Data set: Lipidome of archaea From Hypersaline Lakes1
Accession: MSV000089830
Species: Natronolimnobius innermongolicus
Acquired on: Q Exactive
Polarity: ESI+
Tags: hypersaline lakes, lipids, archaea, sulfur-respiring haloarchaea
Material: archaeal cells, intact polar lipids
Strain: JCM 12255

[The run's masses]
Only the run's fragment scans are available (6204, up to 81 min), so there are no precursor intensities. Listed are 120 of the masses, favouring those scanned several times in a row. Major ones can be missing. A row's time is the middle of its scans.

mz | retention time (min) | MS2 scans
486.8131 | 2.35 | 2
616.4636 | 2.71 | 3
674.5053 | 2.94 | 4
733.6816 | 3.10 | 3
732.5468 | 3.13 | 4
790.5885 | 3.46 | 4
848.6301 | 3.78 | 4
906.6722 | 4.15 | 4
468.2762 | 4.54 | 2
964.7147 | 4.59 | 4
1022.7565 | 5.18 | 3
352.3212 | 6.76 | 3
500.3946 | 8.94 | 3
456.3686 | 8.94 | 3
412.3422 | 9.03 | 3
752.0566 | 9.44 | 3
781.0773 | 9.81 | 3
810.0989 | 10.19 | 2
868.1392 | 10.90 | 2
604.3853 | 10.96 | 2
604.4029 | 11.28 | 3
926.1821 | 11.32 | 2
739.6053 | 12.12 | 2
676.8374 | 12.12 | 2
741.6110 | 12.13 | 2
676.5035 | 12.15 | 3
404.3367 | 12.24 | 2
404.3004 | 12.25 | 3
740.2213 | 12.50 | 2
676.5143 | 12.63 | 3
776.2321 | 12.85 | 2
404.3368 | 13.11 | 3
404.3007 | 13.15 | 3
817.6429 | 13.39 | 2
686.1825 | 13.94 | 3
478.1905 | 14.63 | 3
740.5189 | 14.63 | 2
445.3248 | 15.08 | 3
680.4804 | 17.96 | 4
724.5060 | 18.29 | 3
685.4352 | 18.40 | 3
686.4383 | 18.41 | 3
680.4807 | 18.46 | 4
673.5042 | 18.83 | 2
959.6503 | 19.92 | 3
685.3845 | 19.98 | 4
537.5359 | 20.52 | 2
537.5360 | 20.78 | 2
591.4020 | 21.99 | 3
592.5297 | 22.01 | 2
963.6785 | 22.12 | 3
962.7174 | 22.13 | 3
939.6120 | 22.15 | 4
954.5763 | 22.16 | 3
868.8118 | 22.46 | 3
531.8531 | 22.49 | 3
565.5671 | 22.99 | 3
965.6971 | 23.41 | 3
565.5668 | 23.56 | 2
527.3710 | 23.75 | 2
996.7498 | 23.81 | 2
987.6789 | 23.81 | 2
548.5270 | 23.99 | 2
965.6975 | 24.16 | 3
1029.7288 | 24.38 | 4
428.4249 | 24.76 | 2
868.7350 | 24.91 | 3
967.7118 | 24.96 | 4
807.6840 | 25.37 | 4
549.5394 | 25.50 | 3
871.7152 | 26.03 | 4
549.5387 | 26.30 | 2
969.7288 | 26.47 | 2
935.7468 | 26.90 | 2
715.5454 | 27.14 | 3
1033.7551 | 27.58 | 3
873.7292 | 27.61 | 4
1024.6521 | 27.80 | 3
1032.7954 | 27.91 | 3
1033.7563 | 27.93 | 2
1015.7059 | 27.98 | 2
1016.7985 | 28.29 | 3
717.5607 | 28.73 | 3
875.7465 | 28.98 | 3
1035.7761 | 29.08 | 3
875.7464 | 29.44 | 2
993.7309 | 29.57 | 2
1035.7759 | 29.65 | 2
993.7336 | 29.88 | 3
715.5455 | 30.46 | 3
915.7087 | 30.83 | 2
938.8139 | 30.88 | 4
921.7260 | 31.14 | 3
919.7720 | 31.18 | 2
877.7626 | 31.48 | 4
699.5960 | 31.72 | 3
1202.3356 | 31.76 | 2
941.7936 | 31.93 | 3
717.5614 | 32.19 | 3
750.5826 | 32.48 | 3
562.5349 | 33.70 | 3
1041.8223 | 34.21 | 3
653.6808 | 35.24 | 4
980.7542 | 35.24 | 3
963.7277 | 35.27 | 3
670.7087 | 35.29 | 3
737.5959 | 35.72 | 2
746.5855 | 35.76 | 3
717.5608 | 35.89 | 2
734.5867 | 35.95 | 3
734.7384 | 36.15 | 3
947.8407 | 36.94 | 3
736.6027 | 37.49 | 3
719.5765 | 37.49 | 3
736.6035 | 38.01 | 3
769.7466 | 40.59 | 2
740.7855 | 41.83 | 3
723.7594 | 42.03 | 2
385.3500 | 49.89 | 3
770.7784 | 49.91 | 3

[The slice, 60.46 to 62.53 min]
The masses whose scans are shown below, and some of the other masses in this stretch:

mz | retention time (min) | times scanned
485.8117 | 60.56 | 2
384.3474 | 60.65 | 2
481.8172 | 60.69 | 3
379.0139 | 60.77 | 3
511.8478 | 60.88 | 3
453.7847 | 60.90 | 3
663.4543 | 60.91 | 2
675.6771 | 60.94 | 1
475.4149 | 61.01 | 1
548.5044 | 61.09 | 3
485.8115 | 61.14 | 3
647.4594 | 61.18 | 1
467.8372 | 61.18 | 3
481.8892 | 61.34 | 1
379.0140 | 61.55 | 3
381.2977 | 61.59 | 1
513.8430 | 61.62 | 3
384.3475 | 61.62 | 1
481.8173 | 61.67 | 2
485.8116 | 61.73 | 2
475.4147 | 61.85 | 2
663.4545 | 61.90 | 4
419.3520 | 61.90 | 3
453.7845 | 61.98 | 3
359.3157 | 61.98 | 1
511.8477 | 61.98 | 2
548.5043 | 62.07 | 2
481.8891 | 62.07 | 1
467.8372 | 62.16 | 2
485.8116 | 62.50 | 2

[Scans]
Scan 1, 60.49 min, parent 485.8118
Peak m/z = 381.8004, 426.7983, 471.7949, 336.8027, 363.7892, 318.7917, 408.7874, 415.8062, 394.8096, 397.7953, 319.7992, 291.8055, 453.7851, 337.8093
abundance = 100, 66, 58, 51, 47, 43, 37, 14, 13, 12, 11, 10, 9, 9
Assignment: Reads as inorganic or metal-containing ion. (p = 0.80)

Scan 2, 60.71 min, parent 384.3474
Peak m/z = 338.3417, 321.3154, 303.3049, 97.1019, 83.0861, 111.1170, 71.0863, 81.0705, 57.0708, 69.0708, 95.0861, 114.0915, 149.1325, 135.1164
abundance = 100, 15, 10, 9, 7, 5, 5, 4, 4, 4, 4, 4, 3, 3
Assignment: Composition C23H46NO3+; not identified further.

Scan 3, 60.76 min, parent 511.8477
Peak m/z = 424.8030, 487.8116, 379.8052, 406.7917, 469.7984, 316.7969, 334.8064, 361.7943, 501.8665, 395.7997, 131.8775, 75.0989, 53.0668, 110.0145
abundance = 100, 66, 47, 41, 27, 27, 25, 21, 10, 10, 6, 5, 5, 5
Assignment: Reads as inorganic or metal-containing ion. (p = 0.80)

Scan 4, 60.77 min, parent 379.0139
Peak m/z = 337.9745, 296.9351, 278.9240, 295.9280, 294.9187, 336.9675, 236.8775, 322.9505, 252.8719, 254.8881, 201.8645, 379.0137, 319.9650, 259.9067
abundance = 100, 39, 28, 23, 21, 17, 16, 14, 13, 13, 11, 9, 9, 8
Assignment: Reads as inorganic or metal-containing ion. (p = 0.80)

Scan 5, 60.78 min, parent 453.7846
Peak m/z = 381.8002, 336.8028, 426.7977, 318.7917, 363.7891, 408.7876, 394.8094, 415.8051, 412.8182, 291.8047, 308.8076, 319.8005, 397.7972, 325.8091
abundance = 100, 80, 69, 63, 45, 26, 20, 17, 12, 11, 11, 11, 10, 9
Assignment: Reads as inorganic or metal-containing ion. (p = 0.80)

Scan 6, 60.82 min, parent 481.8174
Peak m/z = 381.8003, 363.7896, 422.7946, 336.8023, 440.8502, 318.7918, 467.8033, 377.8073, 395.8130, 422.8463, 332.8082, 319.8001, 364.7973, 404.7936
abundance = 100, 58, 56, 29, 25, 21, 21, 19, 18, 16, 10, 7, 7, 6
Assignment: Reads as inorganic or metal-containing ion. (p = 0.80)

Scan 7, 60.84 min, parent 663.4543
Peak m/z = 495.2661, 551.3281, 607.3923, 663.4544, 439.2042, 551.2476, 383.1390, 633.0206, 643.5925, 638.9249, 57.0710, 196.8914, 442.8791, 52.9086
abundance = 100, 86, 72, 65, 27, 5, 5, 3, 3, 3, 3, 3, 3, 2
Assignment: Ion formula probably C42H64O4P+. This ion alone may not settle the call.

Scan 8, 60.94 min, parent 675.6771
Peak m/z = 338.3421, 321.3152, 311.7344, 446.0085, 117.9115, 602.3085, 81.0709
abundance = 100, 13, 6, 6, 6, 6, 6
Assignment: Ion formula probably C44H87N2O2+.

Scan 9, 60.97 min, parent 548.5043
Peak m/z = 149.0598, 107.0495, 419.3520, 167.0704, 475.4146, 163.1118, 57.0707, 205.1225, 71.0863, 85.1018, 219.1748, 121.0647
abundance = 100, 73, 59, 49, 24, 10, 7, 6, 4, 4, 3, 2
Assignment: Likely Irganox 1076, CCCCCCCCCCCCCCCCCCOC(=O)CCc1cc(C(C)(C)C)c(O)c(C(C)(C)C)c1 or a close isomer (C35H62O3, [M+NH4]+). (p = 0.73) Likely class: Fatty Acyls.

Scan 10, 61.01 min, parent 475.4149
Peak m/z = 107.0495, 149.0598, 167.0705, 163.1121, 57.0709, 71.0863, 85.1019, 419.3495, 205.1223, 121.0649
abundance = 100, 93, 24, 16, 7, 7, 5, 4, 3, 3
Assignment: Likely octadecyl 3-(3-tert-butyl-4-hydroxyphenyl)propanoate, CCCCCCCCCCCCCCCCCCOC(=O)CCc1ccc(O)c(C(C)(C)C)c1 or a close isomer (C31H54O3, [M+H]+). (p = 0.71) Likely class: Fatty Acyls.

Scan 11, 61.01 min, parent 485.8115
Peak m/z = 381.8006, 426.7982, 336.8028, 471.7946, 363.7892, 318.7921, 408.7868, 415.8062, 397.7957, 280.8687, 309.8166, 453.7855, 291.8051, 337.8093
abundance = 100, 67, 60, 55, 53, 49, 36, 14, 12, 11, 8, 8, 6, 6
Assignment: Reads as inorganic or metal-containing ion. (p = 0.80)

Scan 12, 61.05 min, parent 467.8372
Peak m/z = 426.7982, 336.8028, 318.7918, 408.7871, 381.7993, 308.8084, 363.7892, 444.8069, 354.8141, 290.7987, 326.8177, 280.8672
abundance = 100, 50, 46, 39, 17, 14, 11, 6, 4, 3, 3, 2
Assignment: Reads as inorganic or metal-containing ion. (p = 0.80)

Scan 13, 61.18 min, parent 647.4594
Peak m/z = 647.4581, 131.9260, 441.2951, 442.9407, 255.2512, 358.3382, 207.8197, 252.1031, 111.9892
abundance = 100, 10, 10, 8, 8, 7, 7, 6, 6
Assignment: Ion formula probably C42H64O3P+.

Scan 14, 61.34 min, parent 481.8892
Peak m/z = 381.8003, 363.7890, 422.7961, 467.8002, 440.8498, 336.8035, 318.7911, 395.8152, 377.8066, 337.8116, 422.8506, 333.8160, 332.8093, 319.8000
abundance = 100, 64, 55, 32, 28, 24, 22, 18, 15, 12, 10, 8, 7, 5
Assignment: Reads as inorganic or metal-containing ion. (p = 0.80)

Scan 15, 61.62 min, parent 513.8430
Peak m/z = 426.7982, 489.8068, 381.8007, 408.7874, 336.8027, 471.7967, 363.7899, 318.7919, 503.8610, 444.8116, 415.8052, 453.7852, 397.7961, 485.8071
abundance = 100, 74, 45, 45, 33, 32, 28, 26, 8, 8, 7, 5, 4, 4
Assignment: Reads as inorganic or metal-containing ion. (p = 0.80)

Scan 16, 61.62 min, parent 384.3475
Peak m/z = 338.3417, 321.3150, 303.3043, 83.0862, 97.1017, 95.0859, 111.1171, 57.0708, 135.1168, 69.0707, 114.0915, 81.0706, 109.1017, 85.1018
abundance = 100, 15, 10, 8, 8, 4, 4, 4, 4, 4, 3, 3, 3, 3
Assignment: Composition C23H46NO3+; not identified further.

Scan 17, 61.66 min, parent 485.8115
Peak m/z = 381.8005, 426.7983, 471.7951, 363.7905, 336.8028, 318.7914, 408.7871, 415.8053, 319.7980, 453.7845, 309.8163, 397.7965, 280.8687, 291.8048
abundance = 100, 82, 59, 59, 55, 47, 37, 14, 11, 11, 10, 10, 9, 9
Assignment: Reads as inorganic or metal-containing ion. (p = 0.80)

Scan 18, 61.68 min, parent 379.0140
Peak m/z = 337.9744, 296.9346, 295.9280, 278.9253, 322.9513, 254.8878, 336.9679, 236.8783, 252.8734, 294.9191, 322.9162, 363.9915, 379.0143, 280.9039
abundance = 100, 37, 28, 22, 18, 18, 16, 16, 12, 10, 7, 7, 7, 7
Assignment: Reads as inorganic or metal-containing ion. (p = 0.80)

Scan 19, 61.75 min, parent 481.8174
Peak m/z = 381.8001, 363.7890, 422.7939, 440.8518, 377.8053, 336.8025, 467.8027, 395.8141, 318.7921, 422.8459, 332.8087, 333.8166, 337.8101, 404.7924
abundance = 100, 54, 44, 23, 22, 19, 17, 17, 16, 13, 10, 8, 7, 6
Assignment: Reads as inorganic or metal-containing ion. (p = 0.80)

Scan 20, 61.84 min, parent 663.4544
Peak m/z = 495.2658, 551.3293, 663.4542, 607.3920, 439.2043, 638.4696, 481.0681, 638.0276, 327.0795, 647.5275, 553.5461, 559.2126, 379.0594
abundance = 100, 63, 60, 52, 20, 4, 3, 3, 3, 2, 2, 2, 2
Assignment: Likely Tris(2,4-di-tert-butylphenyl)phosphate, CC(C)(C)c1ccc(OP(=O)(Oc2ccc(C(C)(C)C)cc2C(C)(C)C)Oc2ccc(C(C)(C)C)cc2C(C)(C)C)c(C(C)(C)C)c1 (C42H63O4P, [M+H]+). (p = 0.79). Likely class: Organic phosphoric acids and derivatives.
Ranked candidates for C42H63O4P [M+H]+: Tris(2,4-di-tert-butylphenyl)phosphate, CC(C)(C)c1ccc(OP(=O)(Oc2ccc(C(C)(C)C)cc2C(C)(C)C)Oc2ccc(C(C)(C)C)cc2C(C)(C)C)c(C(C)(C)C)c1 (0.79); tris(3,5-ditert-butylphenyl) phosphate, CC(C)(C)c1cc(OP(=O)(Oc2cc(C(C)(C)C)cc(C(C)(C)C)c2)Oc2cc(C(C)(C)C)cc(C(C)(C)C)c2)cc(C(C)(C)C)c1 (0.04); something else (0.17)

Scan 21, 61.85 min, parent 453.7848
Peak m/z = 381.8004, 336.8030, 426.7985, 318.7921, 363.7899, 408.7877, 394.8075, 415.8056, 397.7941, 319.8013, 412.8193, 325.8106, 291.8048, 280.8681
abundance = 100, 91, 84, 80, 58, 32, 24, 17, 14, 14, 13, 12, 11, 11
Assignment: Reads as inorganic or metal-containing ion. (p = 0.80)

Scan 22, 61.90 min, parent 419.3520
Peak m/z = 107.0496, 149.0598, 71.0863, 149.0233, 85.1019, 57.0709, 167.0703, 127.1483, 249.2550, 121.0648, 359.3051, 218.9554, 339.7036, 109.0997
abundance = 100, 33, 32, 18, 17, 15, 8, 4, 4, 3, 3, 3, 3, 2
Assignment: Likely formula C27H46O3 ([M+H]+, ion C27H47O3+). (p = 0.99). Likely class: Fatty Acyls.
Ranked candidates for C27H46O3 [M+H]+: octadecyl 3-(4-hydroxyphenyl)propanoate, CCCCCCCCCCCCCCCCCCOC(=O)CCc1ccc(O)cc1 (0.29); something else (0.71)

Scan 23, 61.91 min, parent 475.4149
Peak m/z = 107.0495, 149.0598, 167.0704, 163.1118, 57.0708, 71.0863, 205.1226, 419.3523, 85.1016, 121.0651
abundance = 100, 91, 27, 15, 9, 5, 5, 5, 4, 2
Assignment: Likely octadecyl 3-(3-tert-butyl-4-hydroxyphenyl)propanoate, CCCCCCCCCCCCCCCCCCOC(=O)CCc1ccc(O)c(C(C)(C)C)c1 or a close isomer (C31H54O3, [M+H]+). (p = 0.71) Likely class: Fatty Acyls.

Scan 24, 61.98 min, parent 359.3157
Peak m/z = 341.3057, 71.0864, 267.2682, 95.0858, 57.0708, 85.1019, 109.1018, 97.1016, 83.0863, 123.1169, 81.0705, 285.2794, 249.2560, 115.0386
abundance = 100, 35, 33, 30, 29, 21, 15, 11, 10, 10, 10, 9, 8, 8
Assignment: Probably MG 18:0, C21H42O4, as [M+H]+. (p = 0.74)

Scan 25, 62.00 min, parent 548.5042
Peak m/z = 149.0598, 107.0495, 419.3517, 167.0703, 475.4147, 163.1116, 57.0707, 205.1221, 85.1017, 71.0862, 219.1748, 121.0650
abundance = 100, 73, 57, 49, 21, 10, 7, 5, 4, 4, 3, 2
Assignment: Likely Irganox 1076, CCCCCCCCCCCCCCCCCCOC(=O)CCc1cc(C(C)(C)C)c(O)c(C(C)(C)C)c1 or a close isomer (C35H62O3, [M+NH4]+). (p = 0.73) Likely class: Fatty Acyls.

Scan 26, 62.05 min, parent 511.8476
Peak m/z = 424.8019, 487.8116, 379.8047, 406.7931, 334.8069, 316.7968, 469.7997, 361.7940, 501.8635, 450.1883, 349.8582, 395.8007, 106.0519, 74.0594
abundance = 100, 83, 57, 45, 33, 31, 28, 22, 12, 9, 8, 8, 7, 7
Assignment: Reads as inorganic or metal-containing ion. (p = 0.80)

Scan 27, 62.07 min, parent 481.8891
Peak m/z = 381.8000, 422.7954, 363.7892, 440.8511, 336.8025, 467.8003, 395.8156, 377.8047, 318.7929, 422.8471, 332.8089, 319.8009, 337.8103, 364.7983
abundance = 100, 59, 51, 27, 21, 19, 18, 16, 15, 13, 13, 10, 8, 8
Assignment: Reads as inorganic or metal-containing ion. (p = 0.80)

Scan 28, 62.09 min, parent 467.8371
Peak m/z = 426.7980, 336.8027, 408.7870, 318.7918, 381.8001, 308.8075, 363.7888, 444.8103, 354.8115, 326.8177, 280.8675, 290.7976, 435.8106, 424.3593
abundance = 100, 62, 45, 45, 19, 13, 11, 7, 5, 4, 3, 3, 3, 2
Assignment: Reads as inorganic or metal-containing ion. (p = 0.80)

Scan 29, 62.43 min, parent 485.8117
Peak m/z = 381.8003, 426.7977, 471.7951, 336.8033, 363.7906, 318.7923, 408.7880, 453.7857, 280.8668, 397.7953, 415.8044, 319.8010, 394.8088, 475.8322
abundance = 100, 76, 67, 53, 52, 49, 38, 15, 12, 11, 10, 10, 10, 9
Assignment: Reads as inorganic or metal-containing ion. (p = 0.80)

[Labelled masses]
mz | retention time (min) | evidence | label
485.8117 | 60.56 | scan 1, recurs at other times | probably an inorganic or metal-containing ion (perhaps background, or a peak's tail)
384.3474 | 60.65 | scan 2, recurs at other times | probably C23H46NO3+ (perhaps background, or a peak's tail)
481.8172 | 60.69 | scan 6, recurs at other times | probably an inorganic or metal-containing ion (perhaps background, or a peak's tail)
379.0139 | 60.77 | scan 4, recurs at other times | probably an inorganic or metal-containing ion (perhaps background, or a peak's tail)
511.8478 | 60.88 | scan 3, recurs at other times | probably an inorganic or metal-containing ion (perhaps background, or a peak's tail)
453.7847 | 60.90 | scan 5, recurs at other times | probably an inorganic or metal-containing ion (perhaps background, or a peak's tail)
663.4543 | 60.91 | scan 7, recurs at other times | tentatively C42H64O4P+ (perhaps background, or a peak's tail)
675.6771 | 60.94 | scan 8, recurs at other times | tentatively C44H87N2O2+ (perhaps background, or a peak's tail)
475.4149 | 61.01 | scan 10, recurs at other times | likely octadecyl 3-(3-tert-butyl-4-hydroxyphenyl)propanoate or an isomer, C31H54O3 [M+H]+, usually a lab contaminant (perhaps background, or a peak's tail)
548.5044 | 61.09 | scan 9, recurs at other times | likely Irganox 1076 or an isomer, C35H62O3 [M+NH4]+, usually a lab contaminant (perhaps background, or a peak's tail)
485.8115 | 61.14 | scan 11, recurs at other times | probably an inorganic or metal-containing ion (perhaps background, or a peak's tail)
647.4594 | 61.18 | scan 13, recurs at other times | tentatively C42H64O3P+ (perhaps background, or a peak's tail)
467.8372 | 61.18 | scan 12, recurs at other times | probably an inorganic or metal-containing ion (perhaps background, or a peak's tail)
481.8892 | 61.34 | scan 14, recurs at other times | probably an inorganic or metal-containing ion (perhaps background, or a peak's tail)
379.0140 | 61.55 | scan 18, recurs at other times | probably an inorganic or metal-containing ion (perhaps background, or a peak's tail)
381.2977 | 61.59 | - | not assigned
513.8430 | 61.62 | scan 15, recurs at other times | probably an inorganic or metal-containing ion (perhaps background, or a peak's tail)
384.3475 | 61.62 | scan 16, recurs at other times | probably C23H46NO3+ (perhaps background, or a peak's tail)
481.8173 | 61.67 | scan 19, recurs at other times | probably an inorganic or metal-containing ion (perhaps background, or a peak's tail)
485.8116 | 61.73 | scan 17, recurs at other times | probably an inorganic or metal-containing ion (perhaps background, or a peak's tail)
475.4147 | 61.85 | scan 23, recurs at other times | likely octadecyl 3-(3-tert-butyl-4-hydroxyphenyl)propanoate or an isomer, C31H54O3 [M+H]+, usually a lab contaminant (perhaps background, or a peak's tail)
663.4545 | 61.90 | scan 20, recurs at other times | likely Tris(2,4-di-tert-butylphenyl)phosphate, C42H63O4P [M+H]+, usually a lab contaminant (perhaps background, or a peak's tail)
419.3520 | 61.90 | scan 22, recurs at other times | probably C27H46O3 [M+H]+ (perhaps background, or a peak's tail)
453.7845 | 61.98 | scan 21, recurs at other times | probably an inorganic or metal-containing ion (perhaps background, or a peak's tail)
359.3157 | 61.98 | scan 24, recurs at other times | likely MG 18:0, C21H42O4 [M+H]+ (perhaps background, or a peak's tail)
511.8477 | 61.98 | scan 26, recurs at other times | probably an inorganic or metal-containing ion (perhaps background, or a peak's tail)
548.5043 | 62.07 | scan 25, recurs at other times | likely Irganox 1076 or an isomer, C35H62O3 [M+NH4]+, usually a lab contaminant (perhaps background, or a peak's tail)
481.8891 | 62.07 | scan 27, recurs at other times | probably an inorganic or metal-containing ion (perhaps background, or a peak's tail)
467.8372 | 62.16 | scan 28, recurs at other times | probably an inorganic or metal-containing ion (perhaps background, or a peak's tail)
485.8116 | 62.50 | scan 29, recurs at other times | probably an inorganic or metal-containing ion (perhaps background, or a peak's tail)